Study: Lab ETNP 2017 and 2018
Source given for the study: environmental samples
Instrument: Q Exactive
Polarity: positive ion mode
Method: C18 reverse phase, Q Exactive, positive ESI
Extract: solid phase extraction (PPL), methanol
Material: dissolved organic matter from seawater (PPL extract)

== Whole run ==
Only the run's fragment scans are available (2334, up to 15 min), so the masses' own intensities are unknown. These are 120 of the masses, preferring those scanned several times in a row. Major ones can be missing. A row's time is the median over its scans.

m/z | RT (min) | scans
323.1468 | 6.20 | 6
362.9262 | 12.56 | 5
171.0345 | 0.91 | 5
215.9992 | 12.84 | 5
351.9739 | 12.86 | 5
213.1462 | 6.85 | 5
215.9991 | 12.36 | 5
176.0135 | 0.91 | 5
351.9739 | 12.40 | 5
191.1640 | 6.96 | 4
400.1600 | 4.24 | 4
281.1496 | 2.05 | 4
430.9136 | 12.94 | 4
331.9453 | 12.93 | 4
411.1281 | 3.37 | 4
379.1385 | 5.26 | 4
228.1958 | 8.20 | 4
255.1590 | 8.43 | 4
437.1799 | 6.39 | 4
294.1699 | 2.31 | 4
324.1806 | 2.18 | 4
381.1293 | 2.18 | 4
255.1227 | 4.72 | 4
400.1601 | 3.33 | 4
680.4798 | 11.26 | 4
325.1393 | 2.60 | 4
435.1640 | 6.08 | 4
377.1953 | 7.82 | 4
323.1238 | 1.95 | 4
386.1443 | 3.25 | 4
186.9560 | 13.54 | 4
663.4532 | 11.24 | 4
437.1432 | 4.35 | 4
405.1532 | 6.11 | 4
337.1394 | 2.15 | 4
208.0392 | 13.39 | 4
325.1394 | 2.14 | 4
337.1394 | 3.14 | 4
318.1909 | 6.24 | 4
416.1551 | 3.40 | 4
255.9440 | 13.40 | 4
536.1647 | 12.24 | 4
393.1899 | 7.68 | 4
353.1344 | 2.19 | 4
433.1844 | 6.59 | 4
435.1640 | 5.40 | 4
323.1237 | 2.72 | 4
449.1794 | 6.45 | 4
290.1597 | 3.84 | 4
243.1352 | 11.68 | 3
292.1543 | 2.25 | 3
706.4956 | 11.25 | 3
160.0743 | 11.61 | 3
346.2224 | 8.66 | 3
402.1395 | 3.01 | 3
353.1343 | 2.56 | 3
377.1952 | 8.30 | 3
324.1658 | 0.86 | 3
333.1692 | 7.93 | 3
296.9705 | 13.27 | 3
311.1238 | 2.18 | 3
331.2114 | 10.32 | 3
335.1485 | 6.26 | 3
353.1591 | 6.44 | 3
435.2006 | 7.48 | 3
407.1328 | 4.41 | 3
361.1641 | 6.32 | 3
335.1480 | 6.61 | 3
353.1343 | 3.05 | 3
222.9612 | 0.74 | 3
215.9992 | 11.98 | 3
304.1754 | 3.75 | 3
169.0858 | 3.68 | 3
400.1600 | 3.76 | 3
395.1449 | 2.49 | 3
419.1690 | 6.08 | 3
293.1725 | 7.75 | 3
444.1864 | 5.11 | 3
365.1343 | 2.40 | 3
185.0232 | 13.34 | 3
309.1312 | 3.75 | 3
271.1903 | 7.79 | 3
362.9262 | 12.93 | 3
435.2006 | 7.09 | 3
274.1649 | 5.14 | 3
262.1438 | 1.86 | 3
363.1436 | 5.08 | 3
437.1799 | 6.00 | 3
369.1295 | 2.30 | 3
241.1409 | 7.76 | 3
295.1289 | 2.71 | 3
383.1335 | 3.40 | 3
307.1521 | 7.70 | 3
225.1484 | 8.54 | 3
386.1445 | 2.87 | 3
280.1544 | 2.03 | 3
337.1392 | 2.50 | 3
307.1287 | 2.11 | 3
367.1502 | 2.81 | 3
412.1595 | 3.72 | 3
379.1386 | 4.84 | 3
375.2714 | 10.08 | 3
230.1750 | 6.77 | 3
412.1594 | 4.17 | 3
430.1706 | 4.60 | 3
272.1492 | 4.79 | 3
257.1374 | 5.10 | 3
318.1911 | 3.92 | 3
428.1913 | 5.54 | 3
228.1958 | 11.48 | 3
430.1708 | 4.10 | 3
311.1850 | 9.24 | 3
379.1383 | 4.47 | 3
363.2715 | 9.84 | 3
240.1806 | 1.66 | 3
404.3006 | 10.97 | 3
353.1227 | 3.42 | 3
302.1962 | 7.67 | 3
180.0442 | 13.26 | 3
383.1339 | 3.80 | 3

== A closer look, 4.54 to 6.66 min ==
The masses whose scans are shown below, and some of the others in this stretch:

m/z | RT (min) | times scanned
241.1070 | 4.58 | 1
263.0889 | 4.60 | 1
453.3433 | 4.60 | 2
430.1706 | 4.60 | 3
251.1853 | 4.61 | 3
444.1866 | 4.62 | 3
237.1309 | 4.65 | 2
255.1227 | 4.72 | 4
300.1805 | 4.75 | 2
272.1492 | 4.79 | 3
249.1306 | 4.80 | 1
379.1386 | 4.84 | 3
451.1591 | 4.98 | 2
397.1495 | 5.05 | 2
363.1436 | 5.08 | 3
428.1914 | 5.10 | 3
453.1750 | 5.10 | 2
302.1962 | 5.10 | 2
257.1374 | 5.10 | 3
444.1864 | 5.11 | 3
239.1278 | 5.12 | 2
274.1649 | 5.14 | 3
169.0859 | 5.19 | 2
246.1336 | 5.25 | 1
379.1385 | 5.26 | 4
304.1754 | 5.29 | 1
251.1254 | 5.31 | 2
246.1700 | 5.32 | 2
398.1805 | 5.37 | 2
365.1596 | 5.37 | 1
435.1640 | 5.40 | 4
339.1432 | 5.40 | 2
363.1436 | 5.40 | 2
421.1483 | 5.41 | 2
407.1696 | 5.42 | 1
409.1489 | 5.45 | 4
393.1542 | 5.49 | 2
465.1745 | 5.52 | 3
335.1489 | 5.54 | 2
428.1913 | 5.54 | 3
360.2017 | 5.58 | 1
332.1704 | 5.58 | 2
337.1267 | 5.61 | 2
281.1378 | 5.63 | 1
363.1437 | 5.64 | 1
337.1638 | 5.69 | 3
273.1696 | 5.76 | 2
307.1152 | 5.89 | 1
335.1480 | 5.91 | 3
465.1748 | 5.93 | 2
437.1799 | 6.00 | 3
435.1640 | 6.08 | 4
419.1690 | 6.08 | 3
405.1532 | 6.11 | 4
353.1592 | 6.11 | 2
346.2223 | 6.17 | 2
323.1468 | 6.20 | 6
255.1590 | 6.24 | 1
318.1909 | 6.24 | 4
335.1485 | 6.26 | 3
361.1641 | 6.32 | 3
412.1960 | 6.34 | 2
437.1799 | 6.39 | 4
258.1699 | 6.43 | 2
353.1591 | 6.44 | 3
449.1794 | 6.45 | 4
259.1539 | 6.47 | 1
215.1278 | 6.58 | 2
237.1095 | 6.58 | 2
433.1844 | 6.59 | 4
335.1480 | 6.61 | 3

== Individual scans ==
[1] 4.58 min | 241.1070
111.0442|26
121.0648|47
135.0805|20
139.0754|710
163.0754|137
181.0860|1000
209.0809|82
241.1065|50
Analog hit: Papyracillic acid A | C=C1C(C)C(C)(O)OC12OC(=O)C=C2OC | [M+H]+ | delta +14.0157 | +CH2. 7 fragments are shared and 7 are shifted. So [M+H]+ of C12H16O5. The link is tentative.
Peaks: 111.0442 C6H7O2+ | 121.0648 C8H9O+ | 135.0805 C9H11O+ | 139.0754 C8H11O2+ | 163.0754 C10H11O2+ loss of C2H6O3 | 181.0860 C10H13O3+ loss of C2H4O2 | 209.0809 C11H13O4+ loss of CH4O | 241.1065 C12H17O5+ precursor

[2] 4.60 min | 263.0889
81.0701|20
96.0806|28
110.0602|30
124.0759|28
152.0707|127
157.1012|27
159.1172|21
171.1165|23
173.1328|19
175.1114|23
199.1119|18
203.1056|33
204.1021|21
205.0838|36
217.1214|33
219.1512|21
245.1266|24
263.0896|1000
Comes out with scan 1, and together they fit one molecule, C12H16O5, as [M+H]+ there and [M+Na]+ here. That would make the ion C12H16NaO5+.

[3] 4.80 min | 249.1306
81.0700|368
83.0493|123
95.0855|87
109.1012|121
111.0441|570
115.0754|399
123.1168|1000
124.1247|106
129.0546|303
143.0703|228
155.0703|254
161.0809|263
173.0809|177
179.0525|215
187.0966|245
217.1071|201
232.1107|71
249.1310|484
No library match. No confident formula. By mass alone: 173.0809 C8H13O4+, 123.1168 C9H15+, 109.1012 C8H13+, 95.0855 C7H11+, 83.0493 C5H7O+, 81.0700 C6H9+.

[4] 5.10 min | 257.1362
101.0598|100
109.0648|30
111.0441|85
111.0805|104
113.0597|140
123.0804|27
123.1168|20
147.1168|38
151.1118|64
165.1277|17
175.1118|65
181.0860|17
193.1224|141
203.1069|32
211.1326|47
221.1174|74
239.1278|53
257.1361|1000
Best ion formula, uncertain: C11H22NaO5+. This ion alone may not settle the call. (p = 0.89).
Peaks: 101.0598 C5H9O2+ | 109.0648 C7H9O+ | 111.0441 C6H7O2+ | 111.0805 C7H11O+ | 113.0597 C6H9O2+ | 123.0804 C8H11O+ | 123.1168 C9H15+ | 151.1118 C10H15O+ | 165.1277 C11H17O+ | 257.1361 C11H22NaO5+ precursor

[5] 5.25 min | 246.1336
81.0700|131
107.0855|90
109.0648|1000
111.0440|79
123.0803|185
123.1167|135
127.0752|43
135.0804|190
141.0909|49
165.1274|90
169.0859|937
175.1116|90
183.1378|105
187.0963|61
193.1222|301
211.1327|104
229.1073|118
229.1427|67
Likely formula C11H16O5 ([M+NH4]+, ion C11H20NO5+). (p = 0.99).
Peaks: 81.0700 C6H9+ | 107.0855 C8H11+ | 109.0648 C7H9O+ | 111.0440 C6H7O2+ | 123.0803 C8H11O+ | 123.1167 C9H15+ | 127.0752 C7H11O2+ | 135.0804 C9H11O+ | 141.0909 C8H13O2+ | 169.0859 C9H13O3+ loss of C2H7NO2 | 187.0963 C9H15O4+ loss of C2H5NO | 229.1073 C11H17O5+ loss of NH3

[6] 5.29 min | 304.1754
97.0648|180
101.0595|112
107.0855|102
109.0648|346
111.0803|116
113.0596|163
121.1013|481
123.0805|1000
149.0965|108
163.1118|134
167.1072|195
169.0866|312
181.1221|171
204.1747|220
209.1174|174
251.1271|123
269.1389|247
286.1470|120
[M+NH4]+ of C14H22O6; probably CCC(C)(C(=O)CC1C(=O)OC(C)(O)C1C)C(=O)OC or a near isomer. (p = 0.75).
Peaks: 97.0648 C6H9O+ | 101.0595 C5H9O2+ | 107.0855 C8H11+ | 109.0648 C7H9O+ | 111.0803 C7H11O+ | 113.0596 C6H9O2+ | 121.1013 C9H13+ | 123.0805 C8H11O+ | 149.0965 C10H13O+ | 163.1118 C11H15O+ | 167.1072 C10H15O2+ | 169.0866 C9H13O3+ | 181.1221 C11H17O2+ | 209.1174 C12H17O3+ | 251.1271 C14H19O4+ loss of 2 H2O + NH3 | 269.1389 C14H21O5+ loss of H2O + NH3
Possible structures for C14H22O6 [M+NH4]+ (probability): CCC(C)(C(=O)CC1C(=O)OC(C)(O)C1C)C(=O)OC (11%) | not listed (89%)

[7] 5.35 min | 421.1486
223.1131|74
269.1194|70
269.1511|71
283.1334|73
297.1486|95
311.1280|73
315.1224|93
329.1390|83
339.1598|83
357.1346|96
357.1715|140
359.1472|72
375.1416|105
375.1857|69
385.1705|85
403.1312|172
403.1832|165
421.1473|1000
Ion formula C21H25O9+; adduct and structure open. A better scan would help confirm this. (p = 0.90).
Peaks: 283.1334 C18H19O3+ | 297.1486 C19H21O3+ | 311.1280 C19H19O4+ | 315.1224 C18H19O5+ | 329.1390 C19H21O5+ loss of C2H4O4 | 421.1473 C21H25O9+ precursor

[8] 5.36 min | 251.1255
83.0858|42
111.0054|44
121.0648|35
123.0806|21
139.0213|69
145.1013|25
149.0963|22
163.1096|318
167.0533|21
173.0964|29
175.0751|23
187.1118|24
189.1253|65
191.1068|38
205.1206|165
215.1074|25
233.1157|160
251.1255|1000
Likely formula C12H20O4 ([M+Na]+, ion C12H20NaO4+). (p = 0.79).
Peaks: 83.0858 C6H11+ | 111.0054 C3H4NaO3+ | 121.0648 C8H9O+ | 123.0806 C8H11O+ | 145.1013 C11H13+ | 149.0963 C10H13O+ | 163.1096 C9H16NaO+ loss of C3H4O3 | 173.0964 C12H13O+ | 189.1253 C11H18NaO+ loss of CH2O3 | 191.1068 C12H15O2+ | 205.1206 C11H18NaO2+ loss of CH2O2 | 233.1157 C12H18NaO3+ loss of H2O | 251.1255 C12H20NaO4+ precursor

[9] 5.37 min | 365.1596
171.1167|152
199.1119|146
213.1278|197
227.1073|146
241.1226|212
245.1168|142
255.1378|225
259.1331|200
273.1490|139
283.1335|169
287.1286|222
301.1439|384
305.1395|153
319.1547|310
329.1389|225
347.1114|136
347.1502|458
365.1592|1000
Likely formula C19H24O7 ([M+H]+, ion C19H25O7+). (p = 0.89).
Peaks: 171.1167 C13H15+ | 199.1119 C14H15O+ | 213.1278 C15H17O+ | 227.1073 C15H15O2+ | 241.1226 C16H17O2+ | 245.1168 C15H17O3+ | 255.1378 C17H19O2+ | 259.1331 C16H19O3+ | 273.1490 C17H21O3+ loss of C2H4O4 | 283.1335 C18H19O3+ | 287.1286 C17H19O4+ loss of C2H6O3 | 301.1439 C18H21O4+ loss of CH2O2 + H2O | 319.1547 C18H23O5+ loss of CH2O2 | 329.1389 C19H21O5+ loss of 2 H2O | 365.1592 C19H25O7+ precursor

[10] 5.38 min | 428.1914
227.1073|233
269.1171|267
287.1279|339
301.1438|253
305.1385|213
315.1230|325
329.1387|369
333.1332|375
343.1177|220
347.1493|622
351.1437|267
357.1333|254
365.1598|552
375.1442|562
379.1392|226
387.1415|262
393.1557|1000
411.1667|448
Likely formula C20H26O9 ([M+NH4]+, ion C20H30NO9+). (p = 0.98).
Peaks: 227.1073 C15H15O2+ | 269.1171 C17H17O3+ | 287.1279 C17H19O4+ | 301.1438 C18H21O4+ | 305.1385 C17H21O5+ | 315.1230 C18H19O5+ | 329.1387 C19H21O5+ | 333.1332 C18H21O6+ | 343.1177 C19H19O6+ | 347.1493 C19H23O6+ | 351.1437 C18H23O7+ loss of C2H7NO2 | 357.1333 C20H21O6+ | 365.1598 C19H25O7+ loss of CH5NO2 | 375.1442 C20H23O7+ loss of 2 H2O + NH3 | 379.1392 C19H23O8+

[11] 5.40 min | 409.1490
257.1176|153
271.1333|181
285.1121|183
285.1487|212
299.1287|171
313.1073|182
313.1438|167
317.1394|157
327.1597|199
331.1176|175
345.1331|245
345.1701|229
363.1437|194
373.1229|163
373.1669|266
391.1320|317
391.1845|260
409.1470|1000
Likely formula C20H24O9 ([M+H]+, ion C20H25O9+). (p = 0.74).
Peaks: 257.1176 C16H17O3+ | 271.1333 C17H19O3+ | 285.1121 C17H17O4+ | 285.1487 C18H21O3+ | 299.1287 C18H19O4+ | 313.1073 C18H17O5+ | 313.1438 C19H21O4+ loss of CH4O5 | 331.1176 C18H19O6+ loss of C2H6O3 | 345.1331 C19H21O6+ loss of CH2O2 + H2O | 363.1437 C19H23O7+ loss of CH2O2 | 409.1470 C20H25O9+ precursor
Possible structures for C20H24O9 [M+H]+ (probability): Eurycomanone, C=C1C(O)C2(O)OCC34C(CC5C(C)=CC(=O)C(O)C5(C)C23)OC(=O)C(O)C14O (7%) | CC1C(=O)OC2C(O)C34C5CC(C(C)(C)C)C36CC(=O)OC6OC4(C(=O)O5)C12O (7%) | CC1=CC(=O)C(O)C2(C)C1CC1OC(=O)C(O)C3(O)C(C)C4(O)C(=O)OCC13C42 (7%) | not listed (79%)

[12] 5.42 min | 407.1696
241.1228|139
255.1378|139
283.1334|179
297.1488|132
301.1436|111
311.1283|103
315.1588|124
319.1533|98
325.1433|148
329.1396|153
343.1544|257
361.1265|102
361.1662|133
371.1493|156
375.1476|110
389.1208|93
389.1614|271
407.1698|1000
Likely formula C21H26O8 ([M+H]+, ion C21H27O8+). (p = 0.74).
Peaks: 241.1228 C16H17O2+ | 255.1378 C17H19O2+ | 283.1334 C18H19O3+ | 297.1488 C19H21O3+ | 301.1436 C18H21O4+ | 311.1283 C19H19O4+ | 315.1588 C19H23O4+ loss of C2H4O4 | 319.1533 C18H23O5+ loss of C3H4O3 | 325.1433 C20H21O4+ | 343.1544 C20H23O5+ loss of CH2O2 + H2O | 371.1493 C21H23O6+ loss of 2 H2O | 407.1698 C21H27O8+ precursor

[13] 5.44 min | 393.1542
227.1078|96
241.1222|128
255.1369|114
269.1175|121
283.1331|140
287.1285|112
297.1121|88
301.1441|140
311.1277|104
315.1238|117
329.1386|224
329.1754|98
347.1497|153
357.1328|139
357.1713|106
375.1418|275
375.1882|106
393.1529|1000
Ion formula C20H25O8+; adduct and structure open. (p = 1.00).
Peaks: 241.1222 C16H17O2+ | 269.1175 C17H17O3+ | 283.1331 C18H19O3+ | 287.1285 C17H19O4+ | 297.1121 C18H17O4+ | 301.1441 C18H21O4+ loss of C2H4O4 | 311.1277 C19H19O4+ | 329.1386 C19H21O5+ loss of CH2O2 + H2O | 347.1497 C19H23O6+ loss of CH2O2 | 357.1328 C20H21O6+ loss of 2 H2O | 393.1529 C20H25O8+ precursor

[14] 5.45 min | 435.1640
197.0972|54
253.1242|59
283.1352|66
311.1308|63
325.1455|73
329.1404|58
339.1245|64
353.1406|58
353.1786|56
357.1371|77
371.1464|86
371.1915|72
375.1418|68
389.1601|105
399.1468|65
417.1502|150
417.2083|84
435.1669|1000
Ion formula C22H27O9+; adduct and structure open. A better scan would help confirm this.

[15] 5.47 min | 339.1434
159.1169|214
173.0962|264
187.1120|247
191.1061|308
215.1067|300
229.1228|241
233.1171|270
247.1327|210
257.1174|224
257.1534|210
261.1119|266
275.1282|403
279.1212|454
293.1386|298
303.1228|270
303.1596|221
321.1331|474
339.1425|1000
Likely formula C17H22O7 ([M+H]+, ion C17H23O7+). (p = 0.90).
Peaks: 159.1169 C12H15+ | 173.0962 C12H13O+ | 187.1120 C13H15O+ | 191.1061 C12H15O2+ | 215.1067 C14H15O2+ | 229.1228 C15H17O2+ | 233.1171 C14H17O3+ | 247.1327 C15H19O3+ loss of C2H4O4 | 257.1174 C16H17O3+ | 261.1119 C15H17O4+ loss of C2H6O3 | 275.1282 C16H19O4+ loss of CH2O2 + H2O | 293.1386 C16H21O5+ loss of CH2O2 | 303.1228 C17H19O5+ loss of 2 H2O | 321.1331 C17H21O6+ loss of H2O | 339.1425 C17H23O7+ precursor

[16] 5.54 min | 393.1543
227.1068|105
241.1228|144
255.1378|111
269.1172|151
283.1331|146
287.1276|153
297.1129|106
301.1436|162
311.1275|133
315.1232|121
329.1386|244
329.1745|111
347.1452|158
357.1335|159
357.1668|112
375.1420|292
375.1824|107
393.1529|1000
Likely formula C20H24O8 ([M+H]+, ion C20H25O8+). (p = 0.89).
Peaks: 227.1068 C15H15O2+ | 241.1228 C16H17O2+ | 255.1378 C17H19O2+ | 269.1172 C17H17O3+ | 283.1331 C18H19O3+ | 287.1276 C17H19O4+ | 297.1129 C18H17O4+ | 301.1436 C18H21O4+ loss of C2H4O4 | 311.1275 C19H19O4+ | 315.1232 C18H19O5+ loss of C2H6O3 | 329.1386 C19H21O5+ loss of CH2O2 + H2O | 357.1335 C20H21O6+ loss of 2 H2O | 393.1529 C20H25O8+ precursor

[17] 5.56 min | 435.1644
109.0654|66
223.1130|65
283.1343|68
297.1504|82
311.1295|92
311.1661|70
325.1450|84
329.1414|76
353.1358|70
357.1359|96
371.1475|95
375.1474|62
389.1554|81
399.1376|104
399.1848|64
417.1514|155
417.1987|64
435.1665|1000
Ion formula C22H27O9+; adduct and structure open. A better scan would help confirm this.

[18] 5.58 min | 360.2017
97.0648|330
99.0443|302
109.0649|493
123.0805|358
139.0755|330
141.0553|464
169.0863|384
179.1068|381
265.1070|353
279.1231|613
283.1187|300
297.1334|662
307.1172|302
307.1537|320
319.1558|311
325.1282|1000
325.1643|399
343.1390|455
Best ion formula, uncertain: C17H30NO7+. (p = 0.54).
Peaks: 97.0648 C6H9O+ | 99.0443 C5H7O2+ | 109.0649 C7H9O+ | 123.0805 C8H11O+ | 139.0755 C8H11O2+ | 141.0553 C7H9O3+ | 169.0863 C9H13O3+ | 179.1068 C11H15O2+ | 265.1070 C14H17O5+ | 279.1231 C15H19O5+ | 297.1334 C15H21O6+ | 307.1537 C17H23O5+ loss of 2 H2O + NH3 | 325.1643 C17H25O6+ loss of H2O + NH3

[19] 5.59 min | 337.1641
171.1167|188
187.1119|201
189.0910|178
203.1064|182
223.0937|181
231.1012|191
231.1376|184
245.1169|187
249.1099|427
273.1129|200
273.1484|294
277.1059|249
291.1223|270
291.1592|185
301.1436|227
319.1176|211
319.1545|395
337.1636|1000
Likely formula C18H24O6 ([M+H]+, ion C18H25O6+). (p = 0.86).
Peaks: 171.1167 C13H15+ | 187.1119 C13H15O+ | 189.0910 C12H13O2+ | 203.1064 C13H15O2+ | 231.1012 C14H15O3+ | 231.1376 C15H19O2+ | 245.1169 C15H17O3+ loss of C3H8O3 | 273.1129 C16H17O4+ | 273.1484 C17H21O3+ loss of CH2O2 + H2O | 291.1223 C16H19O5+ loss of C2H6O | 291.1592 C17H23O4+ loss of CH2O2 | 301.1436 C18H21O4+ loss of 2 H2O | 319.1545 C18H23O5+ loss of H2O | 337.1636 C18H25O6+ precursor

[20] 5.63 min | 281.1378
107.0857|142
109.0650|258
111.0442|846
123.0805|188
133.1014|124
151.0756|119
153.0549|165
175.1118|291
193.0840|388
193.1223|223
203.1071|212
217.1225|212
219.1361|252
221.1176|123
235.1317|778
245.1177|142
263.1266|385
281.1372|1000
Likely formula C15H20O5 ([M+H]+, ion C15H21O5+). (p = 0.88).
Peaks: 107.0857 C8H11+ | 109.0650 C7H9O+ | 111.0442 C6H7O2+ | 123.0805 C8H11O+ | 133.1014 C10H13+ | 151.0756 C9H11O2+ | 153.0549 C8H9O3+ | 175.1118 C12H15O+ | 193.1223 C12H17O2+ loss of C3H4O3 | 203.1071 C13H15O2+ loss of C2H6O3 | 217.1225 C14H17O2+ loss of CH2O2 + H2O | 221.1176 C13H17O3+ loss of C2H4O2 | 245.1177 C15H17O3+ loss of 2 H2O | 281.1372 C15H21O5+ precursor

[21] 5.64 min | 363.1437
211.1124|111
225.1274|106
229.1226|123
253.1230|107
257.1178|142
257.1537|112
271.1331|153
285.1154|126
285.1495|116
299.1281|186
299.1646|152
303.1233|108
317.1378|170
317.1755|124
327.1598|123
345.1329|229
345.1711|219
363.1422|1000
Likely formula C19H22O7 ([M+H]+, ion C19H23O7+). (p = 0.90).
Peaks: 211.1124 C15H15O+ | 225.1274 C16H17O+ | 229.1226 C15H17O2+ | 253.1230 C17H17O2+ | 257.1178 C16H17O3+ | 257.1537 C17H21O2+ | 271.1331 C17H19O3+ loss of C2H4O4 | 299.1281 C18H19O4+ loss of CH2O2 + H2O | 303.1233 C17H19O5+ loss of C2H4O2 | 317.1378 C18H21O5+ loss of CH2O2 | 345.1329 C19H21O6+ loss of H2O | 363.1422 C19H23O7+ precursor

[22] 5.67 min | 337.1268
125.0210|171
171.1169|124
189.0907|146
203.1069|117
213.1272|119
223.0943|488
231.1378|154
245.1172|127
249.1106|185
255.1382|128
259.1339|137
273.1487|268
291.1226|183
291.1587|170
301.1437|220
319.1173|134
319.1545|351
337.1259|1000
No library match. No confident formula. Mass differences fit H2O to 319.1173, CH2O2 to 291.1226. By mass alone: 171.1169 C13H15+.

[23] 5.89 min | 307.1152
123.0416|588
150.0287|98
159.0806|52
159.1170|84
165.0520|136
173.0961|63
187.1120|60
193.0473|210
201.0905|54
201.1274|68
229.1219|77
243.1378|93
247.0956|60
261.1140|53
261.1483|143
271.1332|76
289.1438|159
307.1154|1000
Likely formula C14H20O6 ([M+Na]+, ion C14H20NaO6+). (p = 0.99).
Peaks: 123.0416 C5H8NaO2+ | 159.0806 C11H11O+ | 159.1170 C12H15+ | 165.0520 C7H10NaO3+ | 173.0961 C12H13O+ | 187.1120 C13H15O+ | 193.0473 C8H10NaO4+ | 201.0905 C13H13O2+ | 247.0956 C14H15O4+ | 307.1154 C14H20NaO6+ precursor

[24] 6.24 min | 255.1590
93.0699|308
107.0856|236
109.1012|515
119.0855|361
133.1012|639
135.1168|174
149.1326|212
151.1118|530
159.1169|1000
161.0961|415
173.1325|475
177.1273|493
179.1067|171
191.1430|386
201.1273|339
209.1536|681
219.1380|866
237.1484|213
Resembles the [M+H-H2O]+ spectrum of Dihydroartemisinin (CC1CCC2C(C)C(O)OC3OC4(C)CCC1C32OO4, m/z 267.1591); the precursor differs by -C. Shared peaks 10, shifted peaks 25. That gives C14H23O4+. Treat the relationship as a lead only.
Peaks: 93.0699 C7H9+ | 107.0856 C8H11+ | 109.1012 C8H13+ | 119.0855 C9H11+ | 133.1012 C10H13+ | 135.1168 C10H15+ | 149.1326 C11H17+ | 151.1118 C10H15O+ | 159.1169 C12H15+ | 161.0961 C11H13O+ | 173.1325 C13H17+ | 177.1273 C12H17O+ loss of C2H6O3 | 179.1067 C11H15O2+ loss of C3H8O2 | 191.1430 C13H19O+ loss of CH2O2 + H2O | 201.1273 C14H17O+ loss of 3 H2O | 209.1536 C13H21O2+ loss of CH2O2 | 219.1380 C14H19O2+ loss of 2 H2O | 237.1484 C14H21O3+ loss of H2O

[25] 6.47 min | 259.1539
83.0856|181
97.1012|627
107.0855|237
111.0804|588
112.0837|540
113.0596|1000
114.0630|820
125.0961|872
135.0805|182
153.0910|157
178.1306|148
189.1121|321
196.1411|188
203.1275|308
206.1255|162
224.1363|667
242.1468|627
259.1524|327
Likely formula C13H22O5 ([M+H]+, ion C13H23O5+). (p = 0.77).
Peaks: 83.0856 C6H11+ | 97.1012 C7H13+ | 107.0855 C8H11+ | 111.0804 C7H11O+ | 113.0596 C6H9O2+ | 125.0961 C8H13O+ | 135.0805 C9H11O+ | 153.0910 C9H13O2+ | 189.1121 C9H17O4+ loss of C4H6O | 203.1275 C10H19O4+ loss of C3H4O | 259.1524 C13H23O5+ precursor
Possible structures for C13H22O5 [M+H]+ (probability): O=C(O)CCCCCCCC(=O)OCC=CCO (in silico) (7%) | 10-(oxiran-2-ylmethoxy)-10-oxodecanoic acid, O=C(O)CCCCCCCCC(=O)OCC1CO1 (5%) | not listed (88%)

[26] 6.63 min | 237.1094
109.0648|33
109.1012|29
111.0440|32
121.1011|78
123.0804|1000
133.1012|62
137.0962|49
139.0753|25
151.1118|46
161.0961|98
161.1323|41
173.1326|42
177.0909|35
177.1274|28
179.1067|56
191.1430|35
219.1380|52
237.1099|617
Likely formula C11H18O4 ([M+Na]+, ion C11H18NaO4+). This ion alone may not settle the call. (p = 0.92).
Peaks: 121.1011 C9H13+ | 123.0804 C8H11O+ | 133.1012 C10H13+ | 137.0962 C9H13O+ | 151.1118 C10H15O+ loss of CH3NaO3 | 161.0961 C11H13O+ | 179.1067 C11H15O2+ | 237.1099 C11H18NaO4+ precursor

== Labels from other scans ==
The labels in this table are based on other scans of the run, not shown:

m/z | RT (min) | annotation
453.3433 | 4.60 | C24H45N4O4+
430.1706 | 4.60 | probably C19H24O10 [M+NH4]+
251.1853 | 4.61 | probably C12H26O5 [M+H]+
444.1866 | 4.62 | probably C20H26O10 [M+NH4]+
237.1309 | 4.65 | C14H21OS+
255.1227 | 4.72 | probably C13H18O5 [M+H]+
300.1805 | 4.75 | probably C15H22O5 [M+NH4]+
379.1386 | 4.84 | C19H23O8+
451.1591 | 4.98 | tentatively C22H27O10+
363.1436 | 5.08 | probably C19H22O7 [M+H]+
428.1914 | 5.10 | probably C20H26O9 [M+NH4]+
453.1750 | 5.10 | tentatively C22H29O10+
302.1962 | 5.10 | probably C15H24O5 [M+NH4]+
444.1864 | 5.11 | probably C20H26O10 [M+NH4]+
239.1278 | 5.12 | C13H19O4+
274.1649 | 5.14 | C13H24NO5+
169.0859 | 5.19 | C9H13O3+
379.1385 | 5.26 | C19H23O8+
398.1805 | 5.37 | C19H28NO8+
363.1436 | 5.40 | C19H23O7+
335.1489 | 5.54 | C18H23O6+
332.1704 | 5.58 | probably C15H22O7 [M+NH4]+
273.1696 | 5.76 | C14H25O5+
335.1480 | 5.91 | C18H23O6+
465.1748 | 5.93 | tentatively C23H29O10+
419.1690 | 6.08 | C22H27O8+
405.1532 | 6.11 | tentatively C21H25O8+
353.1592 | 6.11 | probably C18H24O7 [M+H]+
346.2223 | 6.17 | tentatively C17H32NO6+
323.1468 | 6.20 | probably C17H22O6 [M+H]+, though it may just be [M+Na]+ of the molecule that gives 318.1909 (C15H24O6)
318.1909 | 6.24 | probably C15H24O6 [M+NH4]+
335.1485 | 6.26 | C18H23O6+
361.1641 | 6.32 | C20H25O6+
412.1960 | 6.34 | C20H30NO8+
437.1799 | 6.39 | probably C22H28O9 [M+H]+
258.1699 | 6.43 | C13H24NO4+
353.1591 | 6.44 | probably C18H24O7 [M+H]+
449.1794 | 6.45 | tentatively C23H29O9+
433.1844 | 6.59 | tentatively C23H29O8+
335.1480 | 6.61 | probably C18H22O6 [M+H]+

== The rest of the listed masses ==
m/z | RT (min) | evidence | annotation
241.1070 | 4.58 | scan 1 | probably C12H16O5 [M+H]+
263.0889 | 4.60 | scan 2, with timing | probably [M+Na]+ of the molecule that gives 241.1070 (C12H16O5)
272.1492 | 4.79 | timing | probably [M+NH4]+ of the molecule that gives 255.1227 (C13H18O5)
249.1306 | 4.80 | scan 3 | unknown
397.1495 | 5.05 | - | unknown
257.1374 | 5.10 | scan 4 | tentatively C11H22NaO5+
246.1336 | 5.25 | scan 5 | probably C11H16O5 [M+NH4]+
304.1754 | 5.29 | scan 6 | likely CCC(C)(C(=O)CC1C(=O)OC(C)(O)C1C)C(=O)OC or an isomer, C14H22O6 [M+NH4]+
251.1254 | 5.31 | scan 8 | probably C12H20O4 [M+Na]+
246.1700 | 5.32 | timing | probably [M+NH4]+ of the molecule that gives 251.1254 (C12H20O4)
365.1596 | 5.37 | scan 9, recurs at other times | probably C19H24O7 [M+H]+ (perhaps background, or a peak's tail)
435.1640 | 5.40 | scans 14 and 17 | probably C22H27O9+
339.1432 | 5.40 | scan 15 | probably C17H22O7 [M+H]+
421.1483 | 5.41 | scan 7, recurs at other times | probably C21H25O9+ (perhaps background, or a peak's tail)
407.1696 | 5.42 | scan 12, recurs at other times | probably C21H26O8 [M+H]+ (perhaps background, or a peak's tail)
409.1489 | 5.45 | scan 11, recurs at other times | probably C20H24O9 [M+H]+ (perhaps background, or a peak's tail)
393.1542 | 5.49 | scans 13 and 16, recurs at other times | probably C20H24O8 [M+H]+ (perhaps background, or a peak's tail)
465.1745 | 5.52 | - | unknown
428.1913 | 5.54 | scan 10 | probably C20H26O9 [M+NH4]+
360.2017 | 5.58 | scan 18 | tentatively C17H30NO7+
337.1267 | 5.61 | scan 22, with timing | probably [M+Na]+ of the molecule that gives 332.1704 (C15H22O7)
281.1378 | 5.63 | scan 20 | probably C15H20O5 [M+H]+
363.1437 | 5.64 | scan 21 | probably C19H22O7 [M+H]+
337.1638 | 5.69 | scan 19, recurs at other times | probably C18H24O6 [M+H]+ (perhaps background, or a peak's tail)
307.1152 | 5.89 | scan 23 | probably C14H20O6 [M+Na]+
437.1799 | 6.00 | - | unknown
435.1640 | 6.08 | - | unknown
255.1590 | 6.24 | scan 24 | C14H23O4+
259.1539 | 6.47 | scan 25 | probably C13H22O5 [M+H]+
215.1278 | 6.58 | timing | probably [M+H]+ of the molecule that gives 237.1095 (C11H18O4)
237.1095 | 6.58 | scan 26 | probably C11H18O4 [M+Na]+

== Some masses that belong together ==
- At 4.58 min, 2 masses probably come from one molecule, C12H16O5: 241.1070 [M+H]+ and 263.0889 [M+Na]+.
- At 4.72 min, 2 masses probably come from one molecule, C13H18O5: 255.1227 [M+H]+ and 272.1492 [M+NH4]+.
- At 5.31 min, 2 masses probably come from one molecule, C12H20O4: 251.1254 [M+Na]+ and 246.1700 [M+NH4]+.
- At 5.58 min, 2 masses probably come from one molecule, C15H22O7: 332.1704 [M+NH4]+ and 337.1267 [M+Na]+.
- At 6.58 min, 2 masses probably come from one molecule, C11H18O4: 237.1095 [M+Na]+ and 215.1278 [M+H]+.